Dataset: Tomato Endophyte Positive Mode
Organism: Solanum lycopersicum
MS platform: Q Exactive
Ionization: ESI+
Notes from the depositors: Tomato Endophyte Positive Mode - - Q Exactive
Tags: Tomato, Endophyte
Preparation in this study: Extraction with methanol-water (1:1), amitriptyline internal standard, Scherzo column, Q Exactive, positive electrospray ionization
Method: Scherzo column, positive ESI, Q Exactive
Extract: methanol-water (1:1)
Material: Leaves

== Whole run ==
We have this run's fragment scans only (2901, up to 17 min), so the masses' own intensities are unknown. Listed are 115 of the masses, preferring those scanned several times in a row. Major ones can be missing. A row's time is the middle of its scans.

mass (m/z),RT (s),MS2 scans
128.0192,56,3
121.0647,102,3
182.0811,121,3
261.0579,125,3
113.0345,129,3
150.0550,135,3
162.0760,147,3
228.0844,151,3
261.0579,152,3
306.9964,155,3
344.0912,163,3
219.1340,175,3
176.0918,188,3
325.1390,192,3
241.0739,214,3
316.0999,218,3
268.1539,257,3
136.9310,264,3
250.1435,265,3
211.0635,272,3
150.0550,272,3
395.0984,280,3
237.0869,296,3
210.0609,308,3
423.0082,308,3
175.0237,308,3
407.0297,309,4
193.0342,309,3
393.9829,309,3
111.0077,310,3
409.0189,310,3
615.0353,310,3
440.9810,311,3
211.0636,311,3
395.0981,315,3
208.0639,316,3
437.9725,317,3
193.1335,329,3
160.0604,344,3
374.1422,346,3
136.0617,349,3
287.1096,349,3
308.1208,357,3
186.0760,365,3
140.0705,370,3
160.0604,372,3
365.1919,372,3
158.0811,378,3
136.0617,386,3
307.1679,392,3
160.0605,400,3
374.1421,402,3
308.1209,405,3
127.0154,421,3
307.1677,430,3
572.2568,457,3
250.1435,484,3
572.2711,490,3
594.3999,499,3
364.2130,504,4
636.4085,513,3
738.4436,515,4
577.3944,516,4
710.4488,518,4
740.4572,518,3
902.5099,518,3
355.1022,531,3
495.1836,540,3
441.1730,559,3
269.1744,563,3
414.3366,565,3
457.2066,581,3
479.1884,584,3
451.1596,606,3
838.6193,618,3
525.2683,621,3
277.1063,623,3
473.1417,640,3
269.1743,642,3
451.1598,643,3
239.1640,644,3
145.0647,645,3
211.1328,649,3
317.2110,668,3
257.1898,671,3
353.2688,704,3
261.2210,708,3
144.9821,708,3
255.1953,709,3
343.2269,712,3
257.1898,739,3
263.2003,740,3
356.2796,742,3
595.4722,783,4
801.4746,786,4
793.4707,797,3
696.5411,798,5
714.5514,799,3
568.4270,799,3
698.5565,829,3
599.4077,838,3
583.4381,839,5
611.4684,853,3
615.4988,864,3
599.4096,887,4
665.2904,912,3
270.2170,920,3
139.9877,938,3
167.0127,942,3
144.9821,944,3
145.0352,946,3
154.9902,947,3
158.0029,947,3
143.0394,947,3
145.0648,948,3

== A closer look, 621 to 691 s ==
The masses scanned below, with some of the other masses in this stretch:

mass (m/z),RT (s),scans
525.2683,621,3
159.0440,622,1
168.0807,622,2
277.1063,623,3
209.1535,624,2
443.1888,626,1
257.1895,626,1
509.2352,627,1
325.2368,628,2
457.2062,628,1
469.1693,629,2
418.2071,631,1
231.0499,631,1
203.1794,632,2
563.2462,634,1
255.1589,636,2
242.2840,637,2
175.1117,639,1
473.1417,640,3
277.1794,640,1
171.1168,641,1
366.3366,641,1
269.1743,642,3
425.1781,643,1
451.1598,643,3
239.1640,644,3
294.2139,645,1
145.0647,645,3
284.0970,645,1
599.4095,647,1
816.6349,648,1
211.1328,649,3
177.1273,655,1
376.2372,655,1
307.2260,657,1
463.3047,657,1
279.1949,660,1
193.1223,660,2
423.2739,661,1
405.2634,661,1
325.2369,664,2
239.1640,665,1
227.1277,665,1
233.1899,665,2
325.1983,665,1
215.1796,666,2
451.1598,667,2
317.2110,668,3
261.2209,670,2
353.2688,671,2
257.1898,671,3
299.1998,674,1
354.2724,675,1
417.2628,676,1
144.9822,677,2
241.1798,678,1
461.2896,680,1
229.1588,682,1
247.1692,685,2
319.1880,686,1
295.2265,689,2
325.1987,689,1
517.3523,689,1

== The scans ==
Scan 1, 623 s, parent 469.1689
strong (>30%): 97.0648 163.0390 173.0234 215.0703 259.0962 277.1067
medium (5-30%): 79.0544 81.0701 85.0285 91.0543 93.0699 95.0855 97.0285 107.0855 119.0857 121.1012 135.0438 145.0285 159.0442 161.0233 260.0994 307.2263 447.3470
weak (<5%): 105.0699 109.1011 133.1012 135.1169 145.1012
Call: By mass alone: 121.1012 C9H13+, 119.0857 C9H11+, 107.0855 C8H11+, 97.0648 C6H9O+, 97.0285 C5H5O2+, 95.0855 C7H11+, 93.0699 C7H9+, 91.0543 C7H7+, 85.0285 C4H5O2+, 81.0701 C6H9+, 79.0544 C6H7+. Tentative formulas, best first: C22H29O11+ 0.37. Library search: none.

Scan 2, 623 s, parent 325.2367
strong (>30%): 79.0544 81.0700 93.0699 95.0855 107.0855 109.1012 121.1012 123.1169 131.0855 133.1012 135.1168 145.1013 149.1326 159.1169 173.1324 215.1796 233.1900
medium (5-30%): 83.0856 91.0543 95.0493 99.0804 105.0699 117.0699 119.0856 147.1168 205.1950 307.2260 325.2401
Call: Likely the lipid MG 16:3 (C19H32O4, [M+H]+).
Peaks: 79.0544 C6H7+; 81.0700 C6H9+; 83.0856 C6H11+; 91.0543 C7H7+; 93.0699 C7H9+; 95.0493 C6H7O+; 95.0855 C7H11+; 99.0804 C6H11O+; 105.0699 C8H9+; 107.0855 C8H11+; 109.1012 C8H13+; 117.0699 C9H9+; 119.0856 C9H11+; 121.1012 C9H13+; 123.1169 C9H15+; 131.0855 C10H11+; 133.1012 C10H13+; 135.1168 C10H15+; 145.1013 C11H13+; 147.1168 C11H15+; 149.1326 C11H17+; 159.1169 C12H15+; 173.1324 C13H17+; 205.1950 C15H25+; 215.1796 C16H23+; 233.1900 C16H25O+; 307.2260 C19H31O3+; 325.2401 C19H33O4+ precursor

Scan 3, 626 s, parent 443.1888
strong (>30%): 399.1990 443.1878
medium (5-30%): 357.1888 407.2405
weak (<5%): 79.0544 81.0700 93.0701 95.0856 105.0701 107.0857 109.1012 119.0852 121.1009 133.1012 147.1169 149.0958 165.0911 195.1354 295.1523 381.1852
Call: C19H32NaO10+; most likely C19H32O10 as [M+Na]+. No structure assigned.
Peaks: 79.0544 C6H7+; 81.0700 C6H9+; 93.0701 C7H9+; 105.0701 C8H9+; 107.0857 C8H11+; 133.1012 C10H13+; 165.0911 C10H13O2+; 195.1354 C10H20NaO2+; 357.1888 C16H30NaO7+; 399.1990 C18H32NaO8+; 443.1878 C19H32NaO10+ precursor

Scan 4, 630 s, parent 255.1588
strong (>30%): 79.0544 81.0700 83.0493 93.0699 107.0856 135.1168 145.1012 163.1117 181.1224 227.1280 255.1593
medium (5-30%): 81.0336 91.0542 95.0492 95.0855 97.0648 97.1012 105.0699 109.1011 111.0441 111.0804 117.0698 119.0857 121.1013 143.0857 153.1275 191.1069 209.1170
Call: C14H23O4+; most likely C14H22O4 as [M+H]+. No structure assigned.
Peaks: 79.0544 C6H7+; 81.0336 C5H5O+; 81.0700 C6H9+; 83.0493 C5H7O+; 91.0542 C7H7+; 93.0699 C7H9+; 95.0492 C6H7O+; 95.0855 C7H11+; 97.0648 C6H9O+; 97.1012 C7H13+; 105.0699 C8H9+; 107.0856 C8H11+; 109.1011 C8H13+; 111.0441 C6H7O2+; 111.0804 C7H11O+; 117.0698 C9H9+; 119.0857 C9H11+; 121.1013 C9H13+; 135.1168 C10H15+; 143.0857 C11H11+; 145.1012 C11H13+; 153.1275 C10H17O+; 163.1117 C11H15O+; 181.1224 C11H17O2+; 191.1069 C12H15O2+; 209.1170 C12H17O3+; 227.1280 C12H19O4+; 255.1593 C14H23O4+ precursor

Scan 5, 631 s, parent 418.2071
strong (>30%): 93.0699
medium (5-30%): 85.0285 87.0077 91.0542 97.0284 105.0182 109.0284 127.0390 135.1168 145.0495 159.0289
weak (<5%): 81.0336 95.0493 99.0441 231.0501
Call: C19H32NO9+; most likely C19H28O9 as [M+NH4]+. No structure assigned. Likely class: Prenol lipids.
Peaks: 81.0336 C5H5O+; 85.0285 C4H5O2+; 87.0077 C3H3O3+; 91.0542 C7H7+; 93.0699 C7H9+; 95.0493 C6H7O+; 97.0284 C5H5O2+; 99.0441 C5H7O2+; 105.0182 C3H5O4+; 109.0284 C6H5O2+; 127.0390 C6H7O3+; 135.1168 C10H15+; 145.0495 C6H9O4+; 159.0289 C6H7O5+

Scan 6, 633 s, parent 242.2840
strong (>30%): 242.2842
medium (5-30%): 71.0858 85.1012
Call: Ion formula C16H36N+; adduct and structure open.
Peaks: 71.0858 C5H11+; 85.1012 C6H13+; 242.2842 C16H36N+ precursor

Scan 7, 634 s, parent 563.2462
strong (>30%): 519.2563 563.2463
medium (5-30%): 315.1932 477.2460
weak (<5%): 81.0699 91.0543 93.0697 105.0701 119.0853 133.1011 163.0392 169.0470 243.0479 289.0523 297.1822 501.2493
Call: C27H40NaO11+; most likely C27H40O11 as [M+Na]+. No structure assigned.
Peaks: 81.0699 C6H9+; 105.0701 C8H9+; 289.0523 C9H14NaO9+; 297.1822 C18H26NaO2+; 315.1932 C18H28NaO3+; 477.2460 C24H38NaO8+; 519.2563 C26H40NaO9+; 563.2463 C27H40NaO11+ precursor

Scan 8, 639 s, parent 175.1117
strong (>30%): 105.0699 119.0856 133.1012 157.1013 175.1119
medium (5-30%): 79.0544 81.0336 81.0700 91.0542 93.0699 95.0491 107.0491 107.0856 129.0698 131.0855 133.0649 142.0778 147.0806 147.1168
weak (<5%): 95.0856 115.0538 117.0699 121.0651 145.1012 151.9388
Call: Ion formula C12H15O+; adduct and structure open. May be an in-source fragment.
Peaks: 79.0544 C6H7+; 81.0336 C5H5O+; 81.0700 C6H9+; 91.0542 C7H7+; 93.0699 C7H9+; 95.0491 C6H7O+; 95.0856 C7H11+; 105.0699 C8H9+; 107.0491 C7H7O+; 107.0856 C8H11+; 115.0538 C9H7+; 117.0699 C9H9+; 119.0856 C9H11+; 121.0651 C8H9O+; 129.0698 C10H9+; 131.0855 C10H11+; 133.0649 C9H9O+; 133.1012 C10H13+; 142.0778 C11H10+•; 145.1012 C11H13+; 147.0806 C10H11O+; 147.1168 C11H15+; 157.1013 C12H13+; 175.1119 C12H15O+ precursor

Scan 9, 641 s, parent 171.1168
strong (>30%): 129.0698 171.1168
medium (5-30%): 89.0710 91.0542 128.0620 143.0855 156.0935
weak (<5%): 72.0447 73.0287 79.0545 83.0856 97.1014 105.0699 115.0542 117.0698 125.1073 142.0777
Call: Ion formula C13H15+; adduct and structure open.
Peaks: 79.0545 C6H7+; 83.0856 C6H11+; 91.0542 C7H7+; 105.0699 C8H9+; 115.0542 C9H7+; 117.0698 C9H9+; 128.0620 C10H8+•; 129.0698 C10H9+; 143.0855 C11H11+; 156.0935 C12H12+•; 171.1168 C13H15+ precursor

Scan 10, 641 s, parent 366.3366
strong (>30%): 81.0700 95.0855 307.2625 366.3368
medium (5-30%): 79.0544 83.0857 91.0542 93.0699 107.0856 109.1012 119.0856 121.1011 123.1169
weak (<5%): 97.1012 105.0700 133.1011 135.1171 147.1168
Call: Tentatively the lipid FA 18:2 ester of choline (C23H44NO2, [M]+).
Peaks: 79.0544 C6H7+; 81.0700 C6H9+; 83.0857 C6H11+; 91.0542 C7H7+; 93.0699 C7H9+; 95.0855 C7H11+; 97.1012 C7H13+; 105.0700 C8H9+; 107.0856 C8H11+; 109.1012 C8H13+; 119.0856 C9H11+; 121.1011 C9H13+; 123.1169 C9H15+; 307.2625 C20H35O2+; 366.3368 C23H44NO2+ precursor

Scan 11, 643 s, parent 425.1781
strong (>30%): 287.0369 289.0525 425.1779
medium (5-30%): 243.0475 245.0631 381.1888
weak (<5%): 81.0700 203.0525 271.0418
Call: C19H30NaO9+; most likely C19H30O9 as [M+Na]+. No structure assigned.
Peaks: 81.0700 C6H9+; 243.0475 C8H12NaO7+; 245.0631 C8H14NaO7+; 287.0369 C9H12NaO9+; 289.0525 C9H14NaO9+; 381.1888 C18H30NaO7+; 425.1779 C19H30NaO9+ precursor
Possible structures for C19H30O9 [M+Na]+ (probability): C=CC(C)(CCC=C(C)C)OC1OC(COC(=O)CC(=O)O)C(O)C(O)C1O, p=0.49; CC(C)=CCCC(C)=CCOC1OC(COC(=O)CC(=O)O)C(O)C(O)C1O, p=0.18; none of these, p=0.33

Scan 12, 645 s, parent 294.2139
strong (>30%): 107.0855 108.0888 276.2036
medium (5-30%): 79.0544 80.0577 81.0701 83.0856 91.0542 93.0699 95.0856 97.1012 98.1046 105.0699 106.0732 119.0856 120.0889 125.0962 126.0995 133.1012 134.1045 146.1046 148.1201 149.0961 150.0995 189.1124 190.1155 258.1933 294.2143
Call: Ion formula C18H29O3+; adduct and structure open. What was isolated is the M+1 isotope of that ion.

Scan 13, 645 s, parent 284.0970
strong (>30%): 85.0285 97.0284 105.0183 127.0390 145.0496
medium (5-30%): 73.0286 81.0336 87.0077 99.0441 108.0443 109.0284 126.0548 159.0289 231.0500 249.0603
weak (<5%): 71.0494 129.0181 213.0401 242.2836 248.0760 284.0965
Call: C9H18NO9+; most likely C9H14O9 as [M+NH4]+. No structure assigned.
Peaks: 71.0494 C4H7O+; 73.0286 C3H5O2+; 81.0336 C5H5O+; 85.0285 C4H5O2+; 87.0077 C3H3O3+; 97.0284 C5H5O2+; 99.0441 C5H7O2+; 105.0183 C3H5O4+; 109.0284 C6H5O2+; 127.0390 C6H7O3+; 129.0181 C5H5O4+; 145.0496 C6H9O4+; 159.0289 C6H7O5+; 231.0500 C9H11O7+; 248.0760 C9H14NO7+; 249.0603 C9H13O8+; 284.0965 C9H18NO9+ precursor
Possible structures for C9H14O9 [M+NH4]+ (probability): O=C(O)CC(=O)OCC1OC(O)C(O)C(O)C1O, p=0.38; none of these, p=0.62

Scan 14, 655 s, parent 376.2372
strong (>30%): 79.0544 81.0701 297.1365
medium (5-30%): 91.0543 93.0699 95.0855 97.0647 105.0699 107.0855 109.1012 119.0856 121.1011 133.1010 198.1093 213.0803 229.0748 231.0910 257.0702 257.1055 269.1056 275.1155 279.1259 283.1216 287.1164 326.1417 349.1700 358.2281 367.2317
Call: By mass alone: 133.1010 C10H13+, 121.1011 C9H13+, 119.0856 C9H11+, 109.1012 C8H13+, 107.0855 C8H11+, 105.0699 C8H9+, 97.0647 C6H9O+, 95.0855 C7H11+, 93.0699 C7H9+, 91.0543 C7H7+, 81.0701 C6H9+, 79.0544 C6H7+. No confident formula. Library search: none.

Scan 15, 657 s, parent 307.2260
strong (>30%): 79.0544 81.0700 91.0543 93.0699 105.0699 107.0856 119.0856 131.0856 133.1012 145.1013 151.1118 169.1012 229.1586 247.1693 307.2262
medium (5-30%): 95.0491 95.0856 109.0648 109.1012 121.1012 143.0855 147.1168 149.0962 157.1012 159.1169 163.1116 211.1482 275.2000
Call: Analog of 4-Androsten-11beta-ol-3,17-dione (CC12CC(O)C3C(CCC4=CC(=O)CCC43C)C1CCC2=O); mass difference +4.0313, +H4. (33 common, 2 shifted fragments) Ion C19H31O3+, neutral C19H30O3. Treat the relationship as a lead only.
Peaks: 79.0544 C6H7+; 81.0700 C6H9+; 91.0543 C7H7+; 93.0699 C7H9+; 95.0491 C6H7O+; 95.0856 C7H11+; 105.0699 C8H9+; 107.0856 C8H11+; 109.0648 C7H9O+; 109.1012 C8H13+; 119.0856 C9H11+; 121.1012 C9H13+; 131.0856 C10H11+; 133.1012 C10H13+; 143.0855 C11H11+; 145.1013 C11H13+; 147.1168 C11H15+; 149.0962 C10H13O+; 151.1118 C10H15O+; 157.1012 C12H13+; 159.1169 C12H15+; 163.1116 C11H15O+; 307.2262 C19H31O3+ precursor

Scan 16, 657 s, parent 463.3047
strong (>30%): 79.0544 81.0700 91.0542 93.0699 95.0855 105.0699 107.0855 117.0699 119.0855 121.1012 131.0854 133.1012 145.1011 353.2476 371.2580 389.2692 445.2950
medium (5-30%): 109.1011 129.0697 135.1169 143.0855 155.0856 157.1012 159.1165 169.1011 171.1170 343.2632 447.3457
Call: Ion formula C27H43O6+; adduct and structure open.
Peaks: 79.0544 C6H7+; 81.0700 C6H9+; 91.0542 C7H7+; 93.0699 C7H9+; 95.0855 C7H11+; 105.0699 C8H9+; 107.0855 C8H11+; 109.1011 C8H13+; 117.0699 C9H9+; 119.0855 C9H11+; 121.1012 C9H13+; 129.0697 C10H9+; 131.0854 C10H11+; 133.1012 C10H13+; 135.1169 C10H15+; 143.0855 C11H11+; 145.1011 C11H13+; 155.0856 C12H11+; 157.1012 C12H13+; 159.1165 C12H15+; 169.1011 C13H13+; 171.1170 C13H15+; 343.2632 C23H35O2+; 353.2476 C24H33O2+; 371.2580 C24H35O3+; 389.2692 C24H37O4+; 445.2950 C27H41O5+

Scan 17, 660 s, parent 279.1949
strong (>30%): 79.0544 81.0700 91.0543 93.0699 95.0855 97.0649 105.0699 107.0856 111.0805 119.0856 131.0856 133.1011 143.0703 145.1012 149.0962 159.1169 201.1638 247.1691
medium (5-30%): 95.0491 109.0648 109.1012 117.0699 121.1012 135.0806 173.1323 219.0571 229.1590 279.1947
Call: Ion formula C17H27O3+; adduct and structure open.
Peaks: 79.0544 C6H7+; 81.0700 C6H9+; 91.0543 C7H7+; 93.0699 C7H9+; 95.0491 C6H7O+; 95.0855 C7H11+; 97.0649 C6H9O+; 105.0699 C8H9+; 107.0856 C8H11+; 109.0648 C7H9O+; 109.1012 C8H13+; 111.0805 C7H11O+; 117.0699 C9H9+; 119.0856 C9H11+; 121.1012 C9H13+; 131.0856 C10H11+; 133.1011 C10H13+; 135.0806 C9H11O+; 143.0703 C7H11O3+; 145.1012 C11H13+; 149.0962 C10H13O+; 159.1169 C12H15+; 173.1323 C13H17+; 201.1638 C15H21+; 229.1590 C16H21O+; 247.1691 C16H23O2+; 279.1947 C17H27O3+ precursor

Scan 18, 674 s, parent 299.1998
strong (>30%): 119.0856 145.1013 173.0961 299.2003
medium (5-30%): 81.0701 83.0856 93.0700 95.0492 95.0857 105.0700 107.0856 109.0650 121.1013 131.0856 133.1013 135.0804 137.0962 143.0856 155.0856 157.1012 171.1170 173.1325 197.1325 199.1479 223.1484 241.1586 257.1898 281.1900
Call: Ion formula C20H27O2+; adduct and structure open.
Peaks: 81.0701 C6H9+; 83.0856 C6H11+; 93.0700 C7H9+; 95.0492 C6H7O+; 95.0857 C7H11+; 105.0700 C8H9+; 107.0856 C8H11+; 109.0650 C7H9O+; 119.0856 C9H11+; 121.1013 C9H13+; 131.0856 C10H11+; 133.1013 C10H13+; 135.0804 C9H11O+; 137.0962 C9H13O+; 143.0856 C11H11+; 145.1013 C11H13+; 155.0856 C12H11+; 157.1012 C12H13+; 171.1170 C13H15+; 173.0961 C12H13O+; 173.1325 C13H17+; 197.1325 C15H17+; 199.1479 C15H19+; 223.1484 C17H19+; 241.1586 C17H21O+; 257.1898 C18H25O+; 281.1900 C20H25O+; 299.2003 C20H27O2+ precursor

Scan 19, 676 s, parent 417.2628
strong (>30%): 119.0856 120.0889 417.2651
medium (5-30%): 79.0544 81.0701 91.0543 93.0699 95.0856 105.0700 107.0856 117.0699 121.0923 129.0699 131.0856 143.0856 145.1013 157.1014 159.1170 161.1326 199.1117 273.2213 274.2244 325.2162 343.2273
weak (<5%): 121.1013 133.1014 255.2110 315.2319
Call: Ion formula C25H37O5+; adduct and structure open.
Peaks: 79.0544 C6H7+; 81.0701 C6H9+; 91.0543 C7H7+; 93.0699 C7H9+; 95.0856 C7H11+; 105.0700 C8H9+; 107.0856 C8H11+; 117.0699 C9H9+; 119.0856 C9H11+; 121.1013 C9H13+; 129.0699 C10H9+; 131.0856 C10H11+; 133.1014 C10H13+; 143.0856 C11H11+; 145.1013 C11H13+; 157.1014 C12H13+; 159.1170 C12H15+; 161.1326 C12H17+; 199.1117 C14H15O+; 255.2110 C19H27+; 273.2213 C19H29O+; 315.2319 C21H31O2+; 325.2162 C22H29O2+; 343.2273 C22H31O3+; 417.2651 C25H37O5+ precursor

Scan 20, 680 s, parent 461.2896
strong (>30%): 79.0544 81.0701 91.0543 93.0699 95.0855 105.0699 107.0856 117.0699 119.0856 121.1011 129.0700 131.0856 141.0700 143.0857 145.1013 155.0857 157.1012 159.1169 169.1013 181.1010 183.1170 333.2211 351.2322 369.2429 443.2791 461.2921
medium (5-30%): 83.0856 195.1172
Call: Tentative composition C27H41O6+.
Peaks: 79.0544 C6H7+; 81.0701 C6H9+; 83.0856 C6H11+; 91.0543 C7H7+; 93.0699 C7H9+; 95.0855 C7H11+; 105.0699 C8H9+; 107.0856 C8H11+; 117.0699 C9H9+; 119.0856 C9H11+; 121.1011 C9H13+; 129.0700 C10H9+; 131.0856 C10H11+; 141.0700 C11H9+; 143.0857 C11H11+; 145.1013 C11H13+; 155.0857 C12H11+; 157.1012 C12H13+; 159.1169 C12H15+; 169.1013 C13H13+; 181.1010 C14H13+; 183.1170 C14H15+; 195.1172 C15H15+; 333.2211 C24H29O+; 351.2322 C24H31O2+; 369.2429 C24H33O3+; 443.2791 C27H39O5+; 461.2921 C27H41O6+ precursor

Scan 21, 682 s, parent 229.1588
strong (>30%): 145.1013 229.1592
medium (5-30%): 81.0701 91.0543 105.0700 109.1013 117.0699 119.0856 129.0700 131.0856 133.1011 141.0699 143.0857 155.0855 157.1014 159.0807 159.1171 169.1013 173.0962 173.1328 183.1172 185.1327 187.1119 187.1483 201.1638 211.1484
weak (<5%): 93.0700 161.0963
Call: Ion formula C16H21O+; adduct and structure open.
Peaks: 81.0701 C6H9+; 91.0543 C7H7+; 93.0700 C7H9+; 105.0700 C8H9+; 109.1013 C8H13+; 117.0699 C9H9+; 119.0856 C9H11+; 129.0700 C10H9+; 131.0856 C10H11+; 133.1011 C10H13+; 141.0699 C11H9+; 143.0857 C11H11+; 145.1013 C11H13+; 155.0855 C12H11+; 157.1014 C12H13+; 159.0807 C11H11O+; 159.1171 C12H15+; 161.0963 C11H13O+; 169.1013 C13H13+; 173.0962 C12H13O+; 173.1328 C13H17+; 183.1172 C14H15+; 185.1327 C14H17+; 187.1119 C13H15O+; 187.1483 C14H19+; 201.1638 C15H21+; 211.1484 C16H19+; 229.1592 C16H21O+ precursor

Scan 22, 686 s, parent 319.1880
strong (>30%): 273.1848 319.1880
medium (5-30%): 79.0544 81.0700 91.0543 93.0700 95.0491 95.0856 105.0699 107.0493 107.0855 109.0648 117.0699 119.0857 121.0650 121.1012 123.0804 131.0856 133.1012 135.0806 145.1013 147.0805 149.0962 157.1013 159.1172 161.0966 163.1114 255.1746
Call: Tentative composition C17H28NaO4+. This ion alone may not settle the call.
Peaks: 79.0544 C6H7+; 81.0700 C6H9+; 91.0543 C7H7+; 93.0700 C7H9+; 95.0491 C6H7O+; 95.0856 C7H11+; 105.0699 C8H9+; 107.0493 C7H7O+; 107.0855 C8H11+; 109.0648 C7H9O+; 117.0699 C9H9+; 119.0857 C9H11+; 121.0650 C8H9O+; 121.1012 C9H13+; 123.0804 C8H11O+; 131.0856 C10H11+; 133.1012 C10H13+; 135.0806 C9H11O+; 145.1013 C11H13+; 147.0805 C10H11O+; 149.0962 C10H13O+; 157.1013 C12H13+; 159.1172 C12H15+; 161.0966 C11H13O+; 163.1114 C11H15O+; 319.1880 C17H28NaO4+ precursor

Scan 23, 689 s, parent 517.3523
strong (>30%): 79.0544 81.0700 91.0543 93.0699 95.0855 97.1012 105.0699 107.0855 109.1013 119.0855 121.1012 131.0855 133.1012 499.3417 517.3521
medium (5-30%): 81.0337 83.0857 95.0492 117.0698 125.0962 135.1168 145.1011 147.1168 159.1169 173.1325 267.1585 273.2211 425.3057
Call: Ion formula C31H49O6+; adduct and structure open.
Peaks: 79.0544 C6H7+; 81.0337 C5H5O+; 81.0700 C6H9+; 83.0857 C6H11+; 91.0543 C7H7+; 93.0699 C7H9+; 95.0492 C6H7O+; 95.0855 C7H11+; 97.1012 C7H13+; 105.0699 C8H9+; 107.0855 C8H11+; 109.1013 C8H13+; 117.0698 C9H9+; 119.0855 C9H11+; 121.1012 C9H13+; 125.0962 C8H13O+; 131.0855 C10H11+; 133.1012 C10H13+; 135.1168 C10H15+; 145.1011 C11H13+; 147.1168 C11H15+; 159.1169 C12H15+; 173.1325 C13H17+; 267.1585 C15H23O4+; 273.2211 C19H29O+; 425.3057 C28H41O3+; 499.3417 C31H47O5+; 517.3521 C31H49O6+ precursor

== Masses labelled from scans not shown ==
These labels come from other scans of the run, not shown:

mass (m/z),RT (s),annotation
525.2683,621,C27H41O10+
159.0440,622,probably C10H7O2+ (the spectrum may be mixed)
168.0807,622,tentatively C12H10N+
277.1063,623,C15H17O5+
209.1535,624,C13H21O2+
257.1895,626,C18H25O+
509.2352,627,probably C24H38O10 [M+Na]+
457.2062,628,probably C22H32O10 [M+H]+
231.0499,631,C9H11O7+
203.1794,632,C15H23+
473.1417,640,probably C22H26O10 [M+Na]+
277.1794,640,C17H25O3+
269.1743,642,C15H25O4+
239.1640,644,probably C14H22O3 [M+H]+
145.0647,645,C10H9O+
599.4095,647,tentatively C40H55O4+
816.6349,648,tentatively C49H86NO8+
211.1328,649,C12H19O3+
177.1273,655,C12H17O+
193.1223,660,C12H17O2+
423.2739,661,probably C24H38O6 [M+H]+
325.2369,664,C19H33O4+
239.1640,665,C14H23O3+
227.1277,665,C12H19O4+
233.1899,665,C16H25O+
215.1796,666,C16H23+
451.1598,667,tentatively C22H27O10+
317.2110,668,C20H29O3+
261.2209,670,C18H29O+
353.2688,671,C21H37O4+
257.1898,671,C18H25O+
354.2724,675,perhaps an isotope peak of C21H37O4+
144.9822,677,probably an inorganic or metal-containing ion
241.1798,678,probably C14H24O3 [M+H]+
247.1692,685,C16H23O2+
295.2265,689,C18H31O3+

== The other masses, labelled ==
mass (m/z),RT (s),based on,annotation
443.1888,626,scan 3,probably C19H32O10 [M+Na]+
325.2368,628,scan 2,"likely MG 16:3, C19H32O4 [M+H]+"
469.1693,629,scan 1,unassigned
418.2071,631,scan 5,probably C19H28O9 [M+NH4]+
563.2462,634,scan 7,probably C27H40O11 [M+Na]+
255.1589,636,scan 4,probably C14H22O4 [M+H]+
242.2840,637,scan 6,C16H36N+
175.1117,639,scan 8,C12H15O+
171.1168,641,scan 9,C13H15+
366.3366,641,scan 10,"tentatively FA 18:2 ester of choline, C23H44NO2 [M]+"
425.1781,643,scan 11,probably C19H30O9 [M+Na]+
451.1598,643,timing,probably [M+H]+ of the molecule that gives 473.1417 (C22H26O10)
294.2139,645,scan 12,perhaps an isotope peak of C18H29O3+
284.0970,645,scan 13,probably C9H14O9 [M+NH4]+
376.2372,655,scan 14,unassigned
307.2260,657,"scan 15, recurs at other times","C19H31O3+ (perhaps background, or a peak's tail)"
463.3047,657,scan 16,C27H43O6+
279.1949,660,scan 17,C17H27O3+
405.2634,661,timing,probably [M+H-H2O]+ of the molecule that gives 423.2739 (C24H38O6)
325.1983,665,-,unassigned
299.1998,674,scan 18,C20H27O2+
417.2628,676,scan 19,C25H37O5+
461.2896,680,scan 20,tentatively C27H41O6+
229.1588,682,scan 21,C16H21O+
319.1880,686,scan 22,tentatively C17H28NaO4+
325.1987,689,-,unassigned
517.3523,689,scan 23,C31H49O6+

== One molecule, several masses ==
- At 640 s, 2 masses probably come from one molecule, C22H26O10: 473.1417 [M+Na]+ and 451.1598 [M+H]+.
- At 661 s, 2 masses probably come from one molecule, C24H38O6: 423.2739 [M+H]+ and 405.2634 [M+H-H2O]+.